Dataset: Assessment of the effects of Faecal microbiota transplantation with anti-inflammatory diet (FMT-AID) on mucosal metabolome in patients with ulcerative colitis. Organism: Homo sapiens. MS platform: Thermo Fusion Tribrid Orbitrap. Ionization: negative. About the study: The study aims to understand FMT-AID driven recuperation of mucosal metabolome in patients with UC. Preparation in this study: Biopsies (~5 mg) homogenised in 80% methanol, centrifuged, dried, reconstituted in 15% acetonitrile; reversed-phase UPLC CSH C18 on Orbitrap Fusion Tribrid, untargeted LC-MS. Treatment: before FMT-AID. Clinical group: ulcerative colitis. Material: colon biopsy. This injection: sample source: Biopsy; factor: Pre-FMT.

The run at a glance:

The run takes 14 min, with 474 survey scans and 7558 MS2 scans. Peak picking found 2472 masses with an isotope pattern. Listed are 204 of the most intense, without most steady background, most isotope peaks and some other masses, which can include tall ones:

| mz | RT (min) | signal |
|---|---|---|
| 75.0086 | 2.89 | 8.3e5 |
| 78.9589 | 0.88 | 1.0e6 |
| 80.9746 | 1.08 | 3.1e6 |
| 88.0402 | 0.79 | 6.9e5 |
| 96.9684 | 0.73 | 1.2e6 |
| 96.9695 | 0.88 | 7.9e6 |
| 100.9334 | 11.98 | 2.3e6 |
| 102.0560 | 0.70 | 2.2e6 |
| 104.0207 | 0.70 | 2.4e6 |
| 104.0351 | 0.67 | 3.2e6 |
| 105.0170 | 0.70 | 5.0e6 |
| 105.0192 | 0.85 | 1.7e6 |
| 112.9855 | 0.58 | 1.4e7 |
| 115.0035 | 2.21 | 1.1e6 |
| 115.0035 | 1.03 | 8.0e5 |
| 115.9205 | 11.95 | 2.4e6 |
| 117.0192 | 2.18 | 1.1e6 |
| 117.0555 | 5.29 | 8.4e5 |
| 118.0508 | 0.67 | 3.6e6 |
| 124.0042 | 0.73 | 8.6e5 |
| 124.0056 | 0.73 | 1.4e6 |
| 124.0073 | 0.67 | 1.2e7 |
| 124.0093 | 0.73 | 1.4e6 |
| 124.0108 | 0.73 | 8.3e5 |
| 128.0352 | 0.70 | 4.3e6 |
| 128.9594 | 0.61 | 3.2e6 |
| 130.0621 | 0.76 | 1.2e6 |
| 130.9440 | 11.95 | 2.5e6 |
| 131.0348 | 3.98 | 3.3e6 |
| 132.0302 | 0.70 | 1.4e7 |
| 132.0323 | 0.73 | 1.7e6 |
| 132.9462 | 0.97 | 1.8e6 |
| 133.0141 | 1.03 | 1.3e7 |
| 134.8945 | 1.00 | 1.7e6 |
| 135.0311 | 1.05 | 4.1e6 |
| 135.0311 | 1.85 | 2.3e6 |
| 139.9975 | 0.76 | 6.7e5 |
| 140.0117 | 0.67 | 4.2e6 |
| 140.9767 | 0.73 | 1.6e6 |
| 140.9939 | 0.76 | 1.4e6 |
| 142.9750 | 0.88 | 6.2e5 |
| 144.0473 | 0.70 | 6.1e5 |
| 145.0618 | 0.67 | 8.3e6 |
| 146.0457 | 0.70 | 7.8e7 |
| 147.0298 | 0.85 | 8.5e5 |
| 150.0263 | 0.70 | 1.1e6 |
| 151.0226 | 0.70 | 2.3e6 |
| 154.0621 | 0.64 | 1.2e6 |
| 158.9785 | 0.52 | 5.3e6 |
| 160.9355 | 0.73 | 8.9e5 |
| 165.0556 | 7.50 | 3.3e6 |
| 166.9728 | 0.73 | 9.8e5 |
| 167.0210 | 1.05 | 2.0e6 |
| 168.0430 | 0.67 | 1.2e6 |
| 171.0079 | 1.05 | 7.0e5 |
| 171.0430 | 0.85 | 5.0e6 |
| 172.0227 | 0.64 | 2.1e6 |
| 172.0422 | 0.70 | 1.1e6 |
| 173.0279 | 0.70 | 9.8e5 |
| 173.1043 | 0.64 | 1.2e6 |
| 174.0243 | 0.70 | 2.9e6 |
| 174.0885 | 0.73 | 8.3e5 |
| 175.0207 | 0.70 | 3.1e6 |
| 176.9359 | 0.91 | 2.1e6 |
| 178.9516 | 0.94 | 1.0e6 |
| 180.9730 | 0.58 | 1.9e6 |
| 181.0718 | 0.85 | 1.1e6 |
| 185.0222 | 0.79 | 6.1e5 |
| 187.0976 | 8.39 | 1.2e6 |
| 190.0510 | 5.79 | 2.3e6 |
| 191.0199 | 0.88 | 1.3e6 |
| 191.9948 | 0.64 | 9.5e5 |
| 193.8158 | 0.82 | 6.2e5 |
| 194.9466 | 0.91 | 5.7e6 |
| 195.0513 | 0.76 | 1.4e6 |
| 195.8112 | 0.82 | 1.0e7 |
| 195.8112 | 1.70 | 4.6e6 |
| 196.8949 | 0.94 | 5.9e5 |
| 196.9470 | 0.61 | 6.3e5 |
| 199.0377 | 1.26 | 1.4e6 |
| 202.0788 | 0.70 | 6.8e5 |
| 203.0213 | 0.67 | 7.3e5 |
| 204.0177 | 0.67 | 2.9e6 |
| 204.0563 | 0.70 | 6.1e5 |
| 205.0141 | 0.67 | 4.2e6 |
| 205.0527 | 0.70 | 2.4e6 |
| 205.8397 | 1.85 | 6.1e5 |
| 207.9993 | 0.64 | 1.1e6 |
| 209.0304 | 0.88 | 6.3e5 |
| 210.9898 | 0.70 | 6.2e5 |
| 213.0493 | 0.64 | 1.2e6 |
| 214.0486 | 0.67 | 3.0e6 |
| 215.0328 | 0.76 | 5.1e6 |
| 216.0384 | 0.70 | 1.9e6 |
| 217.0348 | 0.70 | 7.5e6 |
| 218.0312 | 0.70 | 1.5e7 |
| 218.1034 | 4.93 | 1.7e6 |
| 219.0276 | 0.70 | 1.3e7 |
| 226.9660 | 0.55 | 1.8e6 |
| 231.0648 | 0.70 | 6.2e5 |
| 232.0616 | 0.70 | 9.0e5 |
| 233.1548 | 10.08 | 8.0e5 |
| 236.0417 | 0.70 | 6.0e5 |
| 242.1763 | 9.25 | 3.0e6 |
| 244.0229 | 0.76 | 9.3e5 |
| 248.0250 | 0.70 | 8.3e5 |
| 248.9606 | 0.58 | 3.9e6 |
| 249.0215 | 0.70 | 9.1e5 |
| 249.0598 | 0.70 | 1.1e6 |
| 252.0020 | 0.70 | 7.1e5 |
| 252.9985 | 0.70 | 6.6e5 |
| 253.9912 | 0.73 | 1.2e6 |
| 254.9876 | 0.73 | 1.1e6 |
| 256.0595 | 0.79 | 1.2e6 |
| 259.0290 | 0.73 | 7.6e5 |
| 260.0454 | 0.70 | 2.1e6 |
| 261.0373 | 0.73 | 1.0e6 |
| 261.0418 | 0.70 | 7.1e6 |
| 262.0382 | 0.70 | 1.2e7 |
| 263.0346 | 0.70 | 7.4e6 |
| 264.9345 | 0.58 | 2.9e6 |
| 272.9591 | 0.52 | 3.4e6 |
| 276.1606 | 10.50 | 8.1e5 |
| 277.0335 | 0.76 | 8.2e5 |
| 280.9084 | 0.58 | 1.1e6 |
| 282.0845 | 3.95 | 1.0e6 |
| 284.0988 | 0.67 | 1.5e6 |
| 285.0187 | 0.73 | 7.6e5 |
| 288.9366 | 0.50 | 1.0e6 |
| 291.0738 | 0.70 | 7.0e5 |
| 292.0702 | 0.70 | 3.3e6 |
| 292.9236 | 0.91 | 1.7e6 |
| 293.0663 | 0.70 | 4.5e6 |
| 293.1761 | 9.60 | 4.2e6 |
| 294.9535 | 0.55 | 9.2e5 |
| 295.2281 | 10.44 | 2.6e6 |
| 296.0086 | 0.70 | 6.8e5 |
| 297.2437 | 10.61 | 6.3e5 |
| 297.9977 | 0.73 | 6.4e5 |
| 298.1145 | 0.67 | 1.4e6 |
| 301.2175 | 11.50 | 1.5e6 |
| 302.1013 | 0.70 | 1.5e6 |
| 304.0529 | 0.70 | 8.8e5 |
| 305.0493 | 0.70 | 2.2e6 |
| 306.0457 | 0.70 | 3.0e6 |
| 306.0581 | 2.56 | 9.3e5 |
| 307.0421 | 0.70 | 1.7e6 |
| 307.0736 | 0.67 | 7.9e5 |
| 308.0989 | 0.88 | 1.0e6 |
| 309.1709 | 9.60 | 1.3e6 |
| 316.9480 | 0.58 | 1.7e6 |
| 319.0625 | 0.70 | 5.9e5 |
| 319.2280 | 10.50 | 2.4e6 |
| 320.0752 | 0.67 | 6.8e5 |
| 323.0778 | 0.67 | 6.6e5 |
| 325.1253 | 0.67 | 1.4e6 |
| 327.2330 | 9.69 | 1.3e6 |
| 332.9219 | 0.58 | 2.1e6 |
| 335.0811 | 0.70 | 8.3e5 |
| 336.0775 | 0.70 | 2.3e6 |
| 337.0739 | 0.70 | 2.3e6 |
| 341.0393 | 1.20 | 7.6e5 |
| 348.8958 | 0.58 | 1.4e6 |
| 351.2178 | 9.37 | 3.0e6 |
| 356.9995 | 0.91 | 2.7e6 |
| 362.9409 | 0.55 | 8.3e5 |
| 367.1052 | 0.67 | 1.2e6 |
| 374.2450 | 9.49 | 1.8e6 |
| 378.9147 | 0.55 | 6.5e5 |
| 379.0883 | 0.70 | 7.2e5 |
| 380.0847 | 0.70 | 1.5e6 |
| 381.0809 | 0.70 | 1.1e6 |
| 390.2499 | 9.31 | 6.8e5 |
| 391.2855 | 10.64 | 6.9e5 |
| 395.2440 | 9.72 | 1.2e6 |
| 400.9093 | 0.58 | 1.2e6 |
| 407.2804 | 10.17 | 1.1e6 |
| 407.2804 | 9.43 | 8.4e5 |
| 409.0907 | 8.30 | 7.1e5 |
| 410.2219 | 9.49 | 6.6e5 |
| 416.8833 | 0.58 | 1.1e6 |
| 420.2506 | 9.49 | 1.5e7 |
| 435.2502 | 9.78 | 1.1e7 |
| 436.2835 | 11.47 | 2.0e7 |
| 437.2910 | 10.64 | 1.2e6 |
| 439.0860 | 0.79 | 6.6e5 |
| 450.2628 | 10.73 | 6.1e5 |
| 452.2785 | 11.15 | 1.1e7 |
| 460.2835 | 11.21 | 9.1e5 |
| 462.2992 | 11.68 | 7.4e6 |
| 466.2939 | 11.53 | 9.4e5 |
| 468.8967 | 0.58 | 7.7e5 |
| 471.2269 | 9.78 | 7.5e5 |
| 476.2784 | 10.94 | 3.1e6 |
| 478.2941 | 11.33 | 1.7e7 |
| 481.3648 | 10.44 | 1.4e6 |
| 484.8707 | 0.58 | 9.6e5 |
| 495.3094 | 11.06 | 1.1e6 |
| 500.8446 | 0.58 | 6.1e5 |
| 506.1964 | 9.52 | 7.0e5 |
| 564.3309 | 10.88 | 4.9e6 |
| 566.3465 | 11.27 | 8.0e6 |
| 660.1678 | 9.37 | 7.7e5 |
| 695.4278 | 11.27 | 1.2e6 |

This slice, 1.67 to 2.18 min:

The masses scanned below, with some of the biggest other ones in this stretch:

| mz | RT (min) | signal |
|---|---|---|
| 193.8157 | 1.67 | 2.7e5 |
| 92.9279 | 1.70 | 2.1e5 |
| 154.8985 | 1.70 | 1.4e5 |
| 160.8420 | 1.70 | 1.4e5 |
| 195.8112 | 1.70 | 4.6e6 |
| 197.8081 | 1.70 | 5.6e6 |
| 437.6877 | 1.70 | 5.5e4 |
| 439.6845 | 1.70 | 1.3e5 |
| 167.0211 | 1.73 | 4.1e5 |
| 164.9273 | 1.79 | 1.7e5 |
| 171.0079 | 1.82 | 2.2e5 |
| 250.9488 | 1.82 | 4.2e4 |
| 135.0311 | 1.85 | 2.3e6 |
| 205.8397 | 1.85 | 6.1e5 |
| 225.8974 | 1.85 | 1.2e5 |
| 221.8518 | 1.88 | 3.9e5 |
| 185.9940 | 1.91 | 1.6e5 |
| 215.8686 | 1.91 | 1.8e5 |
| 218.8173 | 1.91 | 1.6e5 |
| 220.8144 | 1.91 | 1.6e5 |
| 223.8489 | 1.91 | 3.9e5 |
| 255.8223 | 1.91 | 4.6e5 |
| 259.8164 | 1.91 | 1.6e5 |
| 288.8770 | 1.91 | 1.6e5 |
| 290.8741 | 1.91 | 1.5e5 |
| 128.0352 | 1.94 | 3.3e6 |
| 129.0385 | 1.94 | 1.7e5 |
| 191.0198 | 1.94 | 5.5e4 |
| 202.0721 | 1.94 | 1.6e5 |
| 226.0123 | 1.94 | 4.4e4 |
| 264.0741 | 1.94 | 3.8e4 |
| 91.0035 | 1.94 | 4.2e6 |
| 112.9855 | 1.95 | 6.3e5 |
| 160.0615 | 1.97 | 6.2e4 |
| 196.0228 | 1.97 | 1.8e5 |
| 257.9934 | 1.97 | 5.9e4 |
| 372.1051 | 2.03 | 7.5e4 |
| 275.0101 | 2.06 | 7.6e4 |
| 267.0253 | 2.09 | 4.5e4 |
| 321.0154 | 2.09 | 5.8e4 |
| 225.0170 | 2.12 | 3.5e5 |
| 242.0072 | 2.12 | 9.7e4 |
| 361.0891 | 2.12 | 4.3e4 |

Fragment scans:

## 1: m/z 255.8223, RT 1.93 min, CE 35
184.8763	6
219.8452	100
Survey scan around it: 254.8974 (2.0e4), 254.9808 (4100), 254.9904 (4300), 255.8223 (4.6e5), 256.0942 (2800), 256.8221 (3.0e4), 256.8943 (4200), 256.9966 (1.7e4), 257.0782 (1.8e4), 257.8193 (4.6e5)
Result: Likely inorganic or metal-containing ion. Estimated probability 0.80.

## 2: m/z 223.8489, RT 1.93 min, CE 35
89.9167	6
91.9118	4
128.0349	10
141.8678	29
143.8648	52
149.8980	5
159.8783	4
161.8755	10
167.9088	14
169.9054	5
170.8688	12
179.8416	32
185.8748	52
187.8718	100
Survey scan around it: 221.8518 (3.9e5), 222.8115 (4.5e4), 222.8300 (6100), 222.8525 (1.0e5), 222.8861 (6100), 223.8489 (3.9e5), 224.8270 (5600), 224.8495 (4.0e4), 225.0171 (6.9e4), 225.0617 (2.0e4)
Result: Likely inorganic or metal-containing ion. Estimated probability 0.80.

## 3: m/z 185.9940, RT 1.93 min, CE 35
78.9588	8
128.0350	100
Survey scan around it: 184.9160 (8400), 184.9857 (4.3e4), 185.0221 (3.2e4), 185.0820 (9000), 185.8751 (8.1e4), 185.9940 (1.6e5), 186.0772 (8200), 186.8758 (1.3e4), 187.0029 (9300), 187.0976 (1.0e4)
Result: C5H6ClNNaO3-; most likely C5H8ClNO3 as [M+Na-2H]-. No structure assigned. This ion alone may not settle the call. Estimated probability 0.75.

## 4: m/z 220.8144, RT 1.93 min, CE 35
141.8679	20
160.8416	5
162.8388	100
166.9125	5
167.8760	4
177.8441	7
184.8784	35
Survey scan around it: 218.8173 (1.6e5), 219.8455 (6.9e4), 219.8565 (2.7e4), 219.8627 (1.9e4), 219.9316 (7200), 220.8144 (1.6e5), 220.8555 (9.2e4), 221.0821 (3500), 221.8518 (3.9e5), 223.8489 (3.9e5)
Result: Likely inorganic or metal-containing ion. Estimated probability 0.80.

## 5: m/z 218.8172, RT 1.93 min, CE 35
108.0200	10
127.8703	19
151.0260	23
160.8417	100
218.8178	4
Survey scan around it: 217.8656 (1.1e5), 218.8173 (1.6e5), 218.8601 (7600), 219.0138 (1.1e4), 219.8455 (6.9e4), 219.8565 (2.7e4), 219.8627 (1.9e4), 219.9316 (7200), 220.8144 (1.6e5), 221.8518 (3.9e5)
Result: Likely inorganic or metal-containing ion. Estimated probability 0.80.

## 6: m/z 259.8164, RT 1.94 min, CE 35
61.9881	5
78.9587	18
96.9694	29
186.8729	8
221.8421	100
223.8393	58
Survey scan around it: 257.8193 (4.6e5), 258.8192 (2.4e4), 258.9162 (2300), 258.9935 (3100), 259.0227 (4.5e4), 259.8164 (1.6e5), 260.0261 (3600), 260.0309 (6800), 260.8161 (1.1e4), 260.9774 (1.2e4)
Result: Likely inorganic or metal-containing ion. Estimated probability 0.80.

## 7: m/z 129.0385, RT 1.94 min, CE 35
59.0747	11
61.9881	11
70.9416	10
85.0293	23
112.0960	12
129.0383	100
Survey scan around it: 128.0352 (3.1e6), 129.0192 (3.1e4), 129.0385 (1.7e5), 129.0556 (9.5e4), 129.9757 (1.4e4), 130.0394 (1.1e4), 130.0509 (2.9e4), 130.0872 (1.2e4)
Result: Ion formula probably C5H6NO3-. The selected precursor is its M+1 isotope peak. Estimated probability 0.63.

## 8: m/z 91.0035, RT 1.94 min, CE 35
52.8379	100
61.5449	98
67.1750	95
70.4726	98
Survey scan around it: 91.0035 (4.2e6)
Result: Ion formula probably C2H3O4-. This scan alone may not settle the call. Some main peaks are unassigned, so the spectrum may be mixed.

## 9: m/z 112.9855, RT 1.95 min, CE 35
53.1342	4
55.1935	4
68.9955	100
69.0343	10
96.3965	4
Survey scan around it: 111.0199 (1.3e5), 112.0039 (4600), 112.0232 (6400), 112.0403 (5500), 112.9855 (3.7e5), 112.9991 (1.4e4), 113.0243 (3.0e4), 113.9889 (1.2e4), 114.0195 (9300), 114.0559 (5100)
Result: Neutral losses: CO2 to 68.9955. [M-H]- of C2HF3O2, probably Trifluoroacetic acid, O=C(O)C(F)(F)F. This scan alone may not settle the call. Estimated probability 0.77.
Possible structures for C2HF3O2 [M-H]- (probability): Trifluoroacetic acid, O=C(O)C(F)(F)F, p=0.77; not listed, p=0.23

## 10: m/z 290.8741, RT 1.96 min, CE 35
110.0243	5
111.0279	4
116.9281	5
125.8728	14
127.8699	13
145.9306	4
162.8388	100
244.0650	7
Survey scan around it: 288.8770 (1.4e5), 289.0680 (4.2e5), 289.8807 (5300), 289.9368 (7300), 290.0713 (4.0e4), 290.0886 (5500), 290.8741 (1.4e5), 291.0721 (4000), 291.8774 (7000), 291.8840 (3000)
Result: Likely inorganic or metal-containing ion. Estimated probability 0.80.

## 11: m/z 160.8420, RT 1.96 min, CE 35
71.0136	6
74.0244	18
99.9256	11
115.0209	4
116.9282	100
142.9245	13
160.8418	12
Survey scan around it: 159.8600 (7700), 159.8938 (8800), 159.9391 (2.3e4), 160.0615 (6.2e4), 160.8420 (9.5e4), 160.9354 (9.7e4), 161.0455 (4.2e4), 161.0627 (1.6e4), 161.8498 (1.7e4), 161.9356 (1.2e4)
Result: No confident match or formula. The spectrum may be mixed.

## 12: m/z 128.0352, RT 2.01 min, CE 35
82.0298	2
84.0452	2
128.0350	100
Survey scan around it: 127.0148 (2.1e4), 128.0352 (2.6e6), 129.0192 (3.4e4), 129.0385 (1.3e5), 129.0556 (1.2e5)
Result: Neutral losses: CO2 to 84.0452, CH2O2 to 82.0298. Fragments: 84.0452 C4H6NO-, 82.0298 C4H4NO-. Composition C5H6NO3-; not identified further. Estimated probability 1.00.

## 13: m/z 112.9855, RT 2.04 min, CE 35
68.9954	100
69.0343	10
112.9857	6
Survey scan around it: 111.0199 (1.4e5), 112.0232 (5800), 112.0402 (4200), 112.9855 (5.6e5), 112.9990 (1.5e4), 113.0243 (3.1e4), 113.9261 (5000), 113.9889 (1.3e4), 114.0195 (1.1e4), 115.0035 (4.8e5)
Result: Neutral losses: CO2 to 68.9954. [M-H]- of C2HF3O2, probably Trifluoroacetic acid, O=C(O)C(F)(F)F. Estimated probability 0.77. Likely class: Carboxylic acids and derivatives.
Possible structures for C2HF3O2 [M-H]- (probability): Trifluoroacetic acid, O=C(O)C(F)(F)F, p=0.77; not listed, p=0.23

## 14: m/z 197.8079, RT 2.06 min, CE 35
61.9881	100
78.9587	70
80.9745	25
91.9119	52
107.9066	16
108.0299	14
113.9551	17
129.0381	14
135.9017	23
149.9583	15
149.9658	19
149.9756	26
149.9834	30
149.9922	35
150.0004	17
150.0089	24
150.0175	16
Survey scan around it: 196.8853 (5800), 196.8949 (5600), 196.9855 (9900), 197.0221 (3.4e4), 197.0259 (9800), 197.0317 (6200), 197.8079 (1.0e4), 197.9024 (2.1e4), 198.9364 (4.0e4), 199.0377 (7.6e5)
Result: Likely inorganic or metal-containing ion. This scan alone may not settle the call. Estimated probability 0.76. The spectrum may be mixed.

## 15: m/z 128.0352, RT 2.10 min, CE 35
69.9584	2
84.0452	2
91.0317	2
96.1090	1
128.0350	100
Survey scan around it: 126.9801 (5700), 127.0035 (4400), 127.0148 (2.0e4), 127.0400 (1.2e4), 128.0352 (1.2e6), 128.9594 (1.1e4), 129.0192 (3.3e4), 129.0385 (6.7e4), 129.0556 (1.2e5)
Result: Neutral losses: CO2 to 84.0452. Composition C5H6NO3-; not identified further. This scan alone may not settle the call.

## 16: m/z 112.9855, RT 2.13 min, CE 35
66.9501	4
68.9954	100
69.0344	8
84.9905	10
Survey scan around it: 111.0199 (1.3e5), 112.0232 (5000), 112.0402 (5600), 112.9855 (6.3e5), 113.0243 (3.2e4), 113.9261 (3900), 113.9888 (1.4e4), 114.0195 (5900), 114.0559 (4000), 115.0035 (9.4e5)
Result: Neutral losses: CO2 to 68.9954. Peaks explained: 84.9905 CF3O-, 68.9954 CF3-. [M-H]- of C2HF3O2, probably Trifluoroacetic acid, O=C(O)C(F)(F)F. Estimated probability 0.81.
Possible structures for C2HF3O2 [M-H]- (probability): Trifluoroacetic acid, O=C(O)C(F)(F)F, p=0.81; not listed, p=0.19

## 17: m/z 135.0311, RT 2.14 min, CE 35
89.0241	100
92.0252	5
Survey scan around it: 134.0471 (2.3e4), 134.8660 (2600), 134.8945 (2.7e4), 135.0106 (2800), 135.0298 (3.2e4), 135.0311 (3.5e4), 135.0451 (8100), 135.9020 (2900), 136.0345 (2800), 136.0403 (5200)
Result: Composition C5H3N4O-; not identified further. This scan alone may not settle the call. The spectrum may be mixed.

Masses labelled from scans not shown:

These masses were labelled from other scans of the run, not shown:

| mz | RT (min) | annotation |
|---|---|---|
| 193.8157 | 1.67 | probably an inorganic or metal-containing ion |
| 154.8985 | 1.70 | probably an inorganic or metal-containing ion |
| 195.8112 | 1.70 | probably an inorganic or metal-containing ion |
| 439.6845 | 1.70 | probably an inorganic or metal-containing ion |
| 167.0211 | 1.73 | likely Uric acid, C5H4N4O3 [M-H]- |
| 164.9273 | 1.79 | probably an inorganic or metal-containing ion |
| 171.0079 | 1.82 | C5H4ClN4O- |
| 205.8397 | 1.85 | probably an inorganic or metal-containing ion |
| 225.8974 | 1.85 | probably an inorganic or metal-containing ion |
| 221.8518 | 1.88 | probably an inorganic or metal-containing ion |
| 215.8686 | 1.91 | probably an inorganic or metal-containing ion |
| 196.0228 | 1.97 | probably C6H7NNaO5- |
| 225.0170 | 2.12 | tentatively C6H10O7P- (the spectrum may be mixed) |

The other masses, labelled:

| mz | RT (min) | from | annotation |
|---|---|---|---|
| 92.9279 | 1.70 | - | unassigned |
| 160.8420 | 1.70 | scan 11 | unassigned |
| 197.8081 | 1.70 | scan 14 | probably an inorganic or metal-containing ion |
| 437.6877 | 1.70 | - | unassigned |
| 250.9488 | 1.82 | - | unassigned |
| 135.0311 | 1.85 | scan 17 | probably C5H3N4O- (the spectrum may be mixed) |
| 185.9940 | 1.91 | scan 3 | probably C5H8ClNO3 [M+Na-2H]- |
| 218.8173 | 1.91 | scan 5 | probably an inorganic or metal-containing ion |
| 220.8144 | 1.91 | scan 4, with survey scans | probably an isotope peak of 218.8173 |
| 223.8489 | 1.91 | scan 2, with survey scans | probably an isotope peak of 221.8518 |
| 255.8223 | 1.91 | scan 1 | probably an inorganic or metal-containing ion |
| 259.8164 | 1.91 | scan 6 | probably an inorganic or metal-containing ion |
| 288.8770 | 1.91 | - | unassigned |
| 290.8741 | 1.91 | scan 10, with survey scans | probably an isotope peak of 288.8770 |
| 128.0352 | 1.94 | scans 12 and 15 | C5H6NO3- |
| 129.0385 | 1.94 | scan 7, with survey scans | probably an isotope peak of 128.0352 |
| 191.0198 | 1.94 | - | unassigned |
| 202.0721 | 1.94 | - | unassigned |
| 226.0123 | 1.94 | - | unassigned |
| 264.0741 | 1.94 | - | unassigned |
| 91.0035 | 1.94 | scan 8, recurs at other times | tentatively C2H3O4- (the spectrum may be mixed) (perhaps background, or a peak's tail) |
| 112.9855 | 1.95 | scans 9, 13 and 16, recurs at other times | likely Trifluoroacetic acid, C2HF3O2 [M-H]-, usually a lab contaminant (perhaps background, or a peak's tail) |
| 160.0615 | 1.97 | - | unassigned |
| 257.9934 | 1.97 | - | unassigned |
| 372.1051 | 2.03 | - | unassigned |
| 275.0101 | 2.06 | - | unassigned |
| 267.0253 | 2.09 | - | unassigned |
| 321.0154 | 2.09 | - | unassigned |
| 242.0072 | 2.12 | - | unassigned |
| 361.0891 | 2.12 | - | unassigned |